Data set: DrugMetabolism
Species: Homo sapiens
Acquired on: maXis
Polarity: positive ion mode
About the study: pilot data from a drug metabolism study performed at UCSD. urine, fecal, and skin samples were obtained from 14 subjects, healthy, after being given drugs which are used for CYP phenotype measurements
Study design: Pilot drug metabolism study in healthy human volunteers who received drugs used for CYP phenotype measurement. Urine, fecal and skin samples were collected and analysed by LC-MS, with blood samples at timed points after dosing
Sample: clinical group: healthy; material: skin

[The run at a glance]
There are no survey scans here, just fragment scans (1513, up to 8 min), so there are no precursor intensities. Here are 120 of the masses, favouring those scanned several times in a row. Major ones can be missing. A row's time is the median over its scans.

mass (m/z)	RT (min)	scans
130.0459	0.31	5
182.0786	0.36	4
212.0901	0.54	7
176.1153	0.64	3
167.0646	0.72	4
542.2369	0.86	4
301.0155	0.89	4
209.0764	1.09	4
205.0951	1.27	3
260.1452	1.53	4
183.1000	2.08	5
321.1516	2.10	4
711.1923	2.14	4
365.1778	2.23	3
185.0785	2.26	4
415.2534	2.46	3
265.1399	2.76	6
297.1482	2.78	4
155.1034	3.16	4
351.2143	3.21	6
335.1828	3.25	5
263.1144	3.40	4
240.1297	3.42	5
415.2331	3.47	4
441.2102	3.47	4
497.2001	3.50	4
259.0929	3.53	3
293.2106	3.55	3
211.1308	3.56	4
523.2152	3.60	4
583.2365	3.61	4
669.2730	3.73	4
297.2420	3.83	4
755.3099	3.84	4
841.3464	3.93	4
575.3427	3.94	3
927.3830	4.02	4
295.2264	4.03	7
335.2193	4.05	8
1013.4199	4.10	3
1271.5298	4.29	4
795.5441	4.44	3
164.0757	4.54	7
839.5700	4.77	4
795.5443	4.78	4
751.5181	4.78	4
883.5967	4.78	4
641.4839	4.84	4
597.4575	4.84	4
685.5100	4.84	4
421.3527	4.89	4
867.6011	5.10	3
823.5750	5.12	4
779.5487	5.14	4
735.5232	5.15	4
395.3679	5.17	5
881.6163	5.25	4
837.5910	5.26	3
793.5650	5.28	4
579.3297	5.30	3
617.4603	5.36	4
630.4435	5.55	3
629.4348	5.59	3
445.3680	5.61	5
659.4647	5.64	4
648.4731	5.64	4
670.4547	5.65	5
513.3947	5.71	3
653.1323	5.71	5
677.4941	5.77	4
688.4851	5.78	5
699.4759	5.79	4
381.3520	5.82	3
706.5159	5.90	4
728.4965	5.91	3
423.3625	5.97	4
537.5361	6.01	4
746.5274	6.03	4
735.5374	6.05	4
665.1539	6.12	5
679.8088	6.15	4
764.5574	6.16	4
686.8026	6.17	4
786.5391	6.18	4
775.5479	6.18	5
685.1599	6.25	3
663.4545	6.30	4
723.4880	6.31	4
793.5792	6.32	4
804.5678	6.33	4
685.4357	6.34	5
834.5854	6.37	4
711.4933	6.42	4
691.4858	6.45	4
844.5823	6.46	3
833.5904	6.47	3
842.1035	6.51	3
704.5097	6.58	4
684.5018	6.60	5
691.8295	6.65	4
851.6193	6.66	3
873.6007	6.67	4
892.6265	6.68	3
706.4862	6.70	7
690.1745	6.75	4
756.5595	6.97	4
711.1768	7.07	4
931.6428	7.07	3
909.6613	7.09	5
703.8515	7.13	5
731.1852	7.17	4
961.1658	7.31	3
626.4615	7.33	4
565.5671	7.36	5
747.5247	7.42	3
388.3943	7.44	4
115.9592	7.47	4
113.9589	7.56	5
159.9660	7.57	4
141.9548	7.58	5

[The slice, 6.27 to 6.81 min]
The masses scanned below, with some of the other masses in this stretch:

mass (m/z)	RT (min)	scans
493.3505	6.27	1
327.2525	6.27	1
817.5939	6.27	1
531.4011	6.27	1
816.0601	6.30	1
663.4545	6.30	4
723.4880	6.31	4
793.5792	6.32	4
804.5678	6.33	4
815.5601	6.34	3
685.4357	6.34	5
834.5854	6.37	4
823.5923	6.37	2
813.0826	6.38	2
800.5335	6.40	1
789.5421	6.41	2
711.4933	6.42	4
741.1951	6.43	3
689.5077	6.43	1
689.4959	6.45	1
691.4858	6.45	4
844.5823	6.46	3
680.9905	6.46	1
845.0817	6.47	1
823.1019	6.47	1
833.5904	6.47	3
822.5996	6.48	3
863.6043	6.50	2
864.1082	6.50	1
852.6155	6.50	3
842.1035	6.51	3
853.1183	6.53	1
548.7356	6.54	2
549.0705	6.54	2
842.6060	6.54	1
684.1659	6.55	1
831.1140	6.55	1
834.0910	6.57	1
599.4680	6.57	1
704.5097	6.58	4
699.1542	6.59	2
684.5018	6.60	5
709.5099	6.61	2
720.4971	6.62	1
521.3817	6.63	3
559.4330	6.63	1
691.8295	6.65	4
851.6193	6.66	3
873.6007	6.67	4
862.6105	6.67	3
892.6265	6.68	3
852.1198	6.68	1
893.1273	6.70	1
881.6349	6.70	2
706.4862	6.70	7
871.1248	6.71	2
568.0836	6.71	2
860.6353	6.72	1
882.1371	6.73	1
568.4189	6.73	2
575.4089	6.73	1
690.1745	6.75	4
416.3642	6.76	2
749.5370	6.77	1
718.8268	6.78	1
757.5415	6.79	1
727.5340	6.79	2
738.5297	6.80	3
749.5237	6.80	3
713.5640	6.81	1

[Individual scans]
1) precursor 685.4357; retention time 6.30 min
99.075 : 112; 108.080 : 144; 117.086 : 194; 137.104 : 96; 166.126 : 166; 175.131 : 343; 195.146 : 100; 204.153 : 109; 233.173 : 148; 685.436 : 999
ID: Ion formula C42H63NaO4P+; adduct and structure open. Another ion of the same compound would help confirm this.

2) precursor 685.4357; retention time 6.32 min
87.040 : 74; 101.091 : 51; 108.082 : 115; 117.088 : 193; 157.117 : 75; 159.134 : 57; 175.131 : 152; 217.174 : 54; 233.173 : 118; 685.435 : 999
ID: Best ion formula, uncertain: C42H63NaO4P+. Another ion of the same compound would help confirm this.

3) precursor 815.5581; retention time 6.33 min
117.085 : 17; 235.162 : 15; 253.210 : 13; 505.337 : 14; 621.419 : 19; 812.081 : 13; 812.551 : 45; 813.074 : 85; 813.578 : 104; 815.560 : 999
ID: Best ion formula, uncertain: C46H81NaO8P+. Another ion of the same compound would help confirm this.

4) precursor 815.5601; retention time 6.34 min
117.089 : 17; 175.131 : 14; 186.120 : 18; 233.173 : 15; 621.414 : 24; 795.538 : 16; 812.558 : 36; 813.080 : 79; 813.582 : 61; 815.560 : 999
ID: Best ion formula, uncertain: C46H81NaO8P+. Another ion of the same compound would help confirm this.

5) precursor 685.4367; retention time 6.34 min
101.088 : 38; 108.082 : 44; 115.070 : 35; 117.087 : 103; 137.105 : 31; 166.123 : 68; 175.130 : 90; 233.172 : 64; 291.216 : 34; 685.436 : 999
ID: Ion formula C42H63NaO4P+; adduct and structure open. Another ion of the same compound would help confirm this.

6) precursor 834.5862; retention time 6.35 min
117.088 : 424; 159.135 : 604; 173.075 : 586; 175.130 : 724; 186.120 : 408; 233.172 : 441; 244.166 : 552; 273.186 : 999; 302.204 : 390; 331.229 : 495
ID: No formula scored well. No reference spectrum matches.

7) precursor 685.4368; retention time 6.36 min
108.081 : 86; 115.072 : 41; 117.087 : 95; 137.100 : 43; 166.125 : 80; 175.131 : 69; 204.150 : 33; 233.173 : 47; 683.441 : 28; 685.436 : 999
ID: Ion formula C42H63NaO4P+; adduct and structure open. Another ion of the same compound would help confirm this.

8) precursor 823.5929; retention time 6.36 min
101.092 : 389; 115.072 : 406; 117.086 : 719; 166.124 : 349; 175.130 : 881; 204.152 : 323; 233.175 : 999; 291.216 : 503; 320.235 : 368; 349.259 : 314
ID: Best ion formula, uncertain: C46H84N2O8P+. Another ion of the same compound would help confirm this.

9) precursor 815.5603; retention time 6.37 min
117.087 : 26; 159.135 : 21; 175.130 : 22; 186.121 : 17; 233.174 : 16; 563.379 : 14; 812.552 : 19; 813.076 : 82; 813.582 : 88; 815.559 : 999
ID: Best ion formula, uncertain: C46H81NaO8P+. Another ion of the same compound would help confirm this.

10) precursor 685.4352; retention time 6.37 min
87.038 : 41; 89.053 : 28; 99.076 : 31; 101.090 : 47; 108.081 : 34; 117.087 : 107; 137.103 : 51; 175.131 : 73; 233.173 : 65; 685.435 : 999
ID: Ion formula C42H63NaO4P+; adduct and structure open. Another ion of the same compound would help confirm this.

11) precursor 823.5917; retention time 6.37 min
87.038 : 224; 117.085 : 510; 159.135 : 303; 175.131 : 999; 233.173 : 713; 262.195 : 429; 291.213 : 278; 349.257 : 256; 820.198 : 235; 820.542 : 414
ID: Best ion formula, uncertain: C46H84N2O8P+. Another ion of the same compound would help confirm this.

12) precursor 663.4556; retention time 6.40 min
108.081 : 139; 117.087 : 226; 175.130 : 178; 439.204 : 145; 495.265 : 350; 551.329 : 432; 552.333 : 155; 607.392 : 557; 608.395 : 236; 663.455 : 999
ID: Level 3: C42H63O4P | [M+H]+ | Tris(2,4-di-tert-butylphenyl)phosphate or isomer | CC(C)(C)c1cc(C(C)(C)C)ccc1OP(=O)(Oc1ccc(C(C)(C)C)cc1C(C)(C)C)Oc1ccc(C(C)(C)C)cc1C(C)(C)C.
Assigned peaks:
663.455 precursor
607.392 C38H56O4P+ (loss of C4H8)
551.329 C34H48O4P+
495.265 C30H40O4P+
439.204 C26H32O4P+

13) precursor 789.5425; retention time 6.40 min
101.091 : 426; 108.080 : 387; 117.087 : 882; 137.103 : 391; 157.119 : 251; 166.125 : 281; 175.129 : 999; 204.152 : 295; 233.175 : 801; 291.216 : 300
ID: Best ion formula, uncertain: C46H78O8P+. Another ion of the same compound would help confirm this. Some main peaks are unassigned, so the spectrum may be mixed.

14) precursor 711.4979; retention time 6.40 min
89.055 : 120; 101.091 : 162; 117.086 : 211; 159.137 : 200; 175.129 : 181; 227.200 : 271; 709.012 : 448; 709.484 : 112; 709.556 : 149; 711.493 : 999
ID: Best ion formula, uncertain: C42H72KO6+. Another ion of the same compound would help confirm this.

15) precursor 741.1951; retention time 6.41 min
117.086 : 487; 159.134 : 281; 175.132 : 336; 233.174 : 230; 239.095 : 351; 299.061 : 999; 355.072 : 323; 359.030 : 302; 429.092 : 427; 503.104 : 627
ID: Reads as siloxane background ion.

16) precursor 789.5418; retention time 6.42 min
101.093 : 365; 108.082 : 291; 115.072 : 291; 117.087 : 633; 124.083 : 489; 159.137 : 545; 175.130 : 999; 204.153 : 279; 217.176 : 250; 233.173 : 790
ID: Best ion formula, uncertain: C46H78O8P+. Another ion of the same compound would help confirm this.

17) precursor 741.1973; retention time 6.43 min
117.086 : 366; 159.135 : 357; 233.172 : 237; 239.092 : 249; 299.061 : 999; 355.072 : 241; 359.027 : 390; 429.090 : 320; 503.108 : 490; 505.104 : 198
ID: Reads as siloxane background ion.

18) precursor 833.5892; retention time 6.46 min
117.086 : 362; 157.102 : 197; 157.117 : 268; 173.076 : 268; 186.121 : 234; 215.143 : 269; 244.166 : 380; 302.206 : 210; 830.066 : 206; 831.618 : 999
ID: Best ion formula, uncertain: C48H83NO8P+. The selected precursor is its M+1 isotope peak.

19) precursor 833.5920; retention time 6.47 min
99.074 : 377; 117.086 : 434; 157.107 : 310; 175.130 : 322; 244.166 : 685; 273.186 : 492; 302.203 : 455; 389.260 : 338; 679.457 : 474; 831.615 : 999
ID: Best ion formula, uncertain: C48H83NO8P+. The selected precursor is its M+1 isotope peak.

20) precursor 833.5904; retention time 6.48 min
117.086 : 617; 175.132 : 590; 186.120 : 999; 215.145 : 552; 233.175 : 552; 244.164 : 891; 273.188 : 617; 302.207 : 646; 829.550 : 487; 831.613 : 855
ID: Best ion formula, uncertain: C48H83NO8P+. The selected precursor is its M+1 isotope peak.

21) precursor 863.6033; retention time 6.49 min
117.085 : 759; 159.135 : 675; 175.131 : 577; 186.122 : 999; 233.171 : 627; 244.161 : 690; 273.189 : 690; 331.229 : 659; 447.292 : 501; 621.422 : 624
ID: No formula scored well. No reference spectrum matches.

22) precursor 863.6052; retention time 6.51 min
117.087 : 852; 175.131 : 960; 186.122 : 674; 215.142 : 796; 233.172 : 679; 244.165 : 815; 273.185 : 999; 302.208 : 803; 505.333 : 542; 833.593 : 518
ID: Precursor loses CH2O to 833.593. No formula scored well. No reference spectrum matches.

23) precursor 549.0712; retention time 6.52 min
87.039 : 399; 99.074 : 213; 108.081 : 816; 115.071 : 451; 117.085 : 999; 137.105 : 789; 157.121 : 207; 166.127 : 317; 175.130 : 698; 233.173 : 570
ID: By mass alone: 108.081 C7H10N+. No formula scored well. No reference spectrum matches.

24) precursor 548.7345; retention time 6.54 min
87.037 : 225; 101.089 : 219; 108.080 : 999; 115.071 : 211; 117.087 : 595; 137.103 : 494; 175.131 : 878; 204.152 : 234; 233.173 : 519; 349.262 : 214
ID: No formula scored well. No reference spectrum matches.

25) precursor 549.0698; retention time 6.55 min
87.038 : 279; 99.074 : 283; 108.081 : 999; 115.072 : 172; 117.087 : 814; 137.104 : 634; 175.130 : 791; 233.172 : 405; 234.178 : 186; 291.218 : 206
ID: By mass alone: 108.081 C7H10N+. No formula scored well. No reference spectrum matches.

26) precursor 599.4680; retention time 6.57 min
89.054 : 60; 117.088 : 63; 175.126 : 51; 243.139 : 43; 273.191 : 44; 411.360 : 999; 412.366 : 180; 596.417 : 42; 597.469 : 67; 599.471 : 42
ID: Best ion formula, uncertain: C38H63O5+. This scan alone may not settle the call.
Candidates for C38H62O5 [M+H]+, with the chance of each:
10% CCC(CCC(C)C1CCC2C3C(=O)C=C4CC(OC(=O)CCCCCCCC(=O)O)CCC4(C)C3CCC12C)C(C)C (in silico)
90% something else
Assigned peaks:
599.471 precursor
411.360 C29H47O+
243.139 C16H19O2+

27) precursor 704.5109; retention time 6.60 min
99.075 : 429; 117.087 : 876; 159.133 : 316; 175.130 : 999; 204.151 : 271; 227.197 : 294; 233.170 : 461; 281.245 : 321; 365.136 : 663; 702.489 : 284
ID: No formula scored well. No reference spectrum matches.

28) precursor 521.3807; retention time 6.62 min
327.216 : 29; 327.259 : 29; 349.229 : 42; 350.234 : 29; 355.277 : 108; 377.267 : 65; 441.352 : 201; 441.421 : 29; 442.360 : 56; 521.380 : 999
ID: Best ion formula, uncertain: C29H54NaO6+.
Assigned peaks:
521.380 precursor
377.267 C21H38NaO4+
355.277 C19H40NaO4+

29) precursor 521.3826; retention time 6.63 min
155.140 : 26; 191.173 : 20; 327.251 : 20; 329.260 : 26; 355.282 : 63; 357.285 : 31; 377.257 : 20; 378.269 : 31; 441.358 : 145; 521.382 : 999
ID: Best ion formula, uncertain: C29H54NaO6+.
Assigned peaks:
521.382 precursor
441.358 C26H49O5+ (loss of C3H5NaO)

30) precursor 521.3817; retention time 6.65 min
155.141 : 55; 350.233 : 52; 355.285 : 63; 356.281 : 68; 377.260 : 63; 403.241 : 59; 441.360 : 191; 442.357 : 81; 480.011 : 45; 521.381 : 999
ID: Best ion formula, uncertain: C29H54NaO6+. This scan alone may not settle the call.

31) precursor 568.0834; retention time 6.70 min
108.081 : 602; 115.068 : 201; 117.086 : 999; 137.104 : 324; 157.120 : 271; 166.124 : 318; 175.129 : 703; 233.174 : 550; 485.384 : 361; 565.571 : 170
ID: By mass alone: 166.124 C10H16NO+, 108.081 C7H10N+. No formula scored well. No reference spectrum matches.

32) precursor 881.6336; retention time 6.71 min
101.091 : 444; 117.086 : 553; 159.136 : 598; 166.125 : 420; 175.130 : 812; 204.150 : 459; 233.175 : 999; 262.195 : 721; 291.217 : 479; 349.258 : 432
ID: No formula scored well. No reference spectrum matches.

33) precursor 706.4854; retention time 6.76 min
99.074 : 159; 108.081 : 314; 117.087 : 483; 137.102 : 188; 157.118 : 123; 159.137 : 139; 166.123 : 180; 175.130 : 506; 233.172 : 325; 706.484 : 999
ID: By mass alone: 166.123 C10H16NO+, 108.081 C7H10N+. No formula scored well. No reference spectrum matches.

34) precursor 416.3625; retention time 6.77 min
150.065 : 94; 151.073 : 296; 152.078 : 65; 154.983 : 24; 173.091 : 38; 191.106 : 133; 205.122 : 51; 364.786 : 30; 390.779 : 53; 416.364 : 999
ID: Tentative formulas, best first: C26H46N3O+, score 0.09. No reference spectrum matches.

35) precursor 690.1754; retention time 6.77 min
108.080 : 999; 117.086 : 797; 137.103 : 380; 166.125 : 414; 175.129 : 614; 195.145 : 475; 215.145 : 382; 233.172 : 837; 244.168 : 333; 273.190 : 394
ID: No formula scored well. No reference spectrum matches.

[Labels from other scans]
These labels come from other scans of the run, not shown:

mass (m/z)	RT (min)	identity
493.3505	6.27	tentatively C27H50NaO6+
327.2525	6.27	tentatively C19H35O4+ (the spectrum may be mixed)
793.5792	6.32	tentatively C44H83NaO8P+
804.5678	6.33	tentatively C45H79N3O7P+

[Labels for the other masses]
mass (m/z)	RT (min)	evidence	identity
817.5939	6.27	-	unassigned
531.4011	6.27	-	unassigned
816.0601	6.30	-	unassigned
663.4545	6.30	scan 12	tentatively Tris(2,4-di-tert-butylphenyl)phosphate or an isomer, C42H63O4P [M+H]+, usually a lab contaminant
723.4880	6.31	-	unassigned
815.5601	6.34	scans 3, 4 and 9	tentatively C46H81NaO8P+
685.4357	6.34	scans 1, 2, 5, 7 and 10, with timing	probably [M+Na]+ of the molecule that gives 663.4545 (tentatively Tris(2,4-di-tert-butylphenyl)phosphate or an isomer), usually a lab contaminant
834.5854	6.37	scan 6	unassigned
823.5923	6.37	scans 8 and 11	tentatively C46H84N2O8P+
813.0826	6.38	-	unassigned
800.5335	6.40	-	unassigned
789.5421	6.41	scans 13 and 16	tentatively C46H78O8P+ (the spectrum may be mixed)
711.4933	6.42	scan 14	tentatively C42H72KO6+
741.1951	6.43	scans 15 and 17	probably a siloxane background ion
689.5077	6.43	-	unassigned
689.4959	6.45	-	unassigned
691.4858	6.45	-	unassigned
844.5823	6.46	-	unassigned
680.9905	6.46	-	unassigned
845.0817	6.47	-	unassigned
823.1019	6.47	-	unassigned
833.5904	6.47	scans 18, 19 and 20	perhaps an isotope peak of C48H83NO8P+
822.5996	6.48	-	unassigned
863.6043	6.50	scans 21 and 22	unassigned
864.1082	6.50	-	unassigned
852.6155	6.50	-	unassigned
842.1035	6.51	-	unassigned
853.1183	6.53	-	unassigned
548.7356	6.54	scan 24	unassigned
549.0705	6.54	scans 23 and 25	unassigned
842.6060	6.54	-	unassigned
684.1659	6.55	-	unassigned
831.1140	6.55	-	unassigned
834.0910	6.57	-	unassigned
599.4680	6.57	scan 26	tentatively C38H63O5+
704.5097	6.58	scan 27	unassigned
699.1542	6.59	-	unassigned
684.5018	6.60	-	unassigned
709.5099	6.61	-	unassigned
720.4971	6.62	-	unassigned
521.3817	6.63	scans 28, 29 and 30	tentatively C29H54NaO6+
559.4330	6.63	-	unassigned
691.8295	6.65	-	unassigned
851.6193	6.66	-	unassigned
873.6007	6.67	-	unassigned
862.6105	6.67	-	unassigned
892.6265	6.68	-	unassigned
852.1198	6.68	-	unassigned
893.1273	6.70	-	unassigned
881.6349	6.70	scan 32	unassigned
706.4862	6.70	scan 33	unassigned
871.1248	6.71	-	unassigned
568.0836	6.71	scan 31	unassigned
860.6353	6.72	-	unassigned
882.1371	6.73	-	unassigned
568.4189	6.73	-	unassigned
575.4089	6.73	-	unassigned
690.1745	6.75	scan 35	unassigned
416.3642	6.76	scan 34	unassigned
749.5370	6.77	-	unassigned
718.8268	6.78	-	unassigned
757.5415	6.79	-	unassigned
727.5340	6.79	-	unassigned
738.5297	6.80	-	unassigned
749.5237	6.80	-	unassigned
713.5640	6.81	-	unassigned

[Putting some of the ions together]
- At 6.30 min, 2 masses probably come from one molecule, tentatively Tris(2,4-di-tert-butylphenyl)phosphate or an isomer (C42H63O4P), usually a lab contaminant: 663.4545 [M+H]+ and 685.4357 [M+Na]+.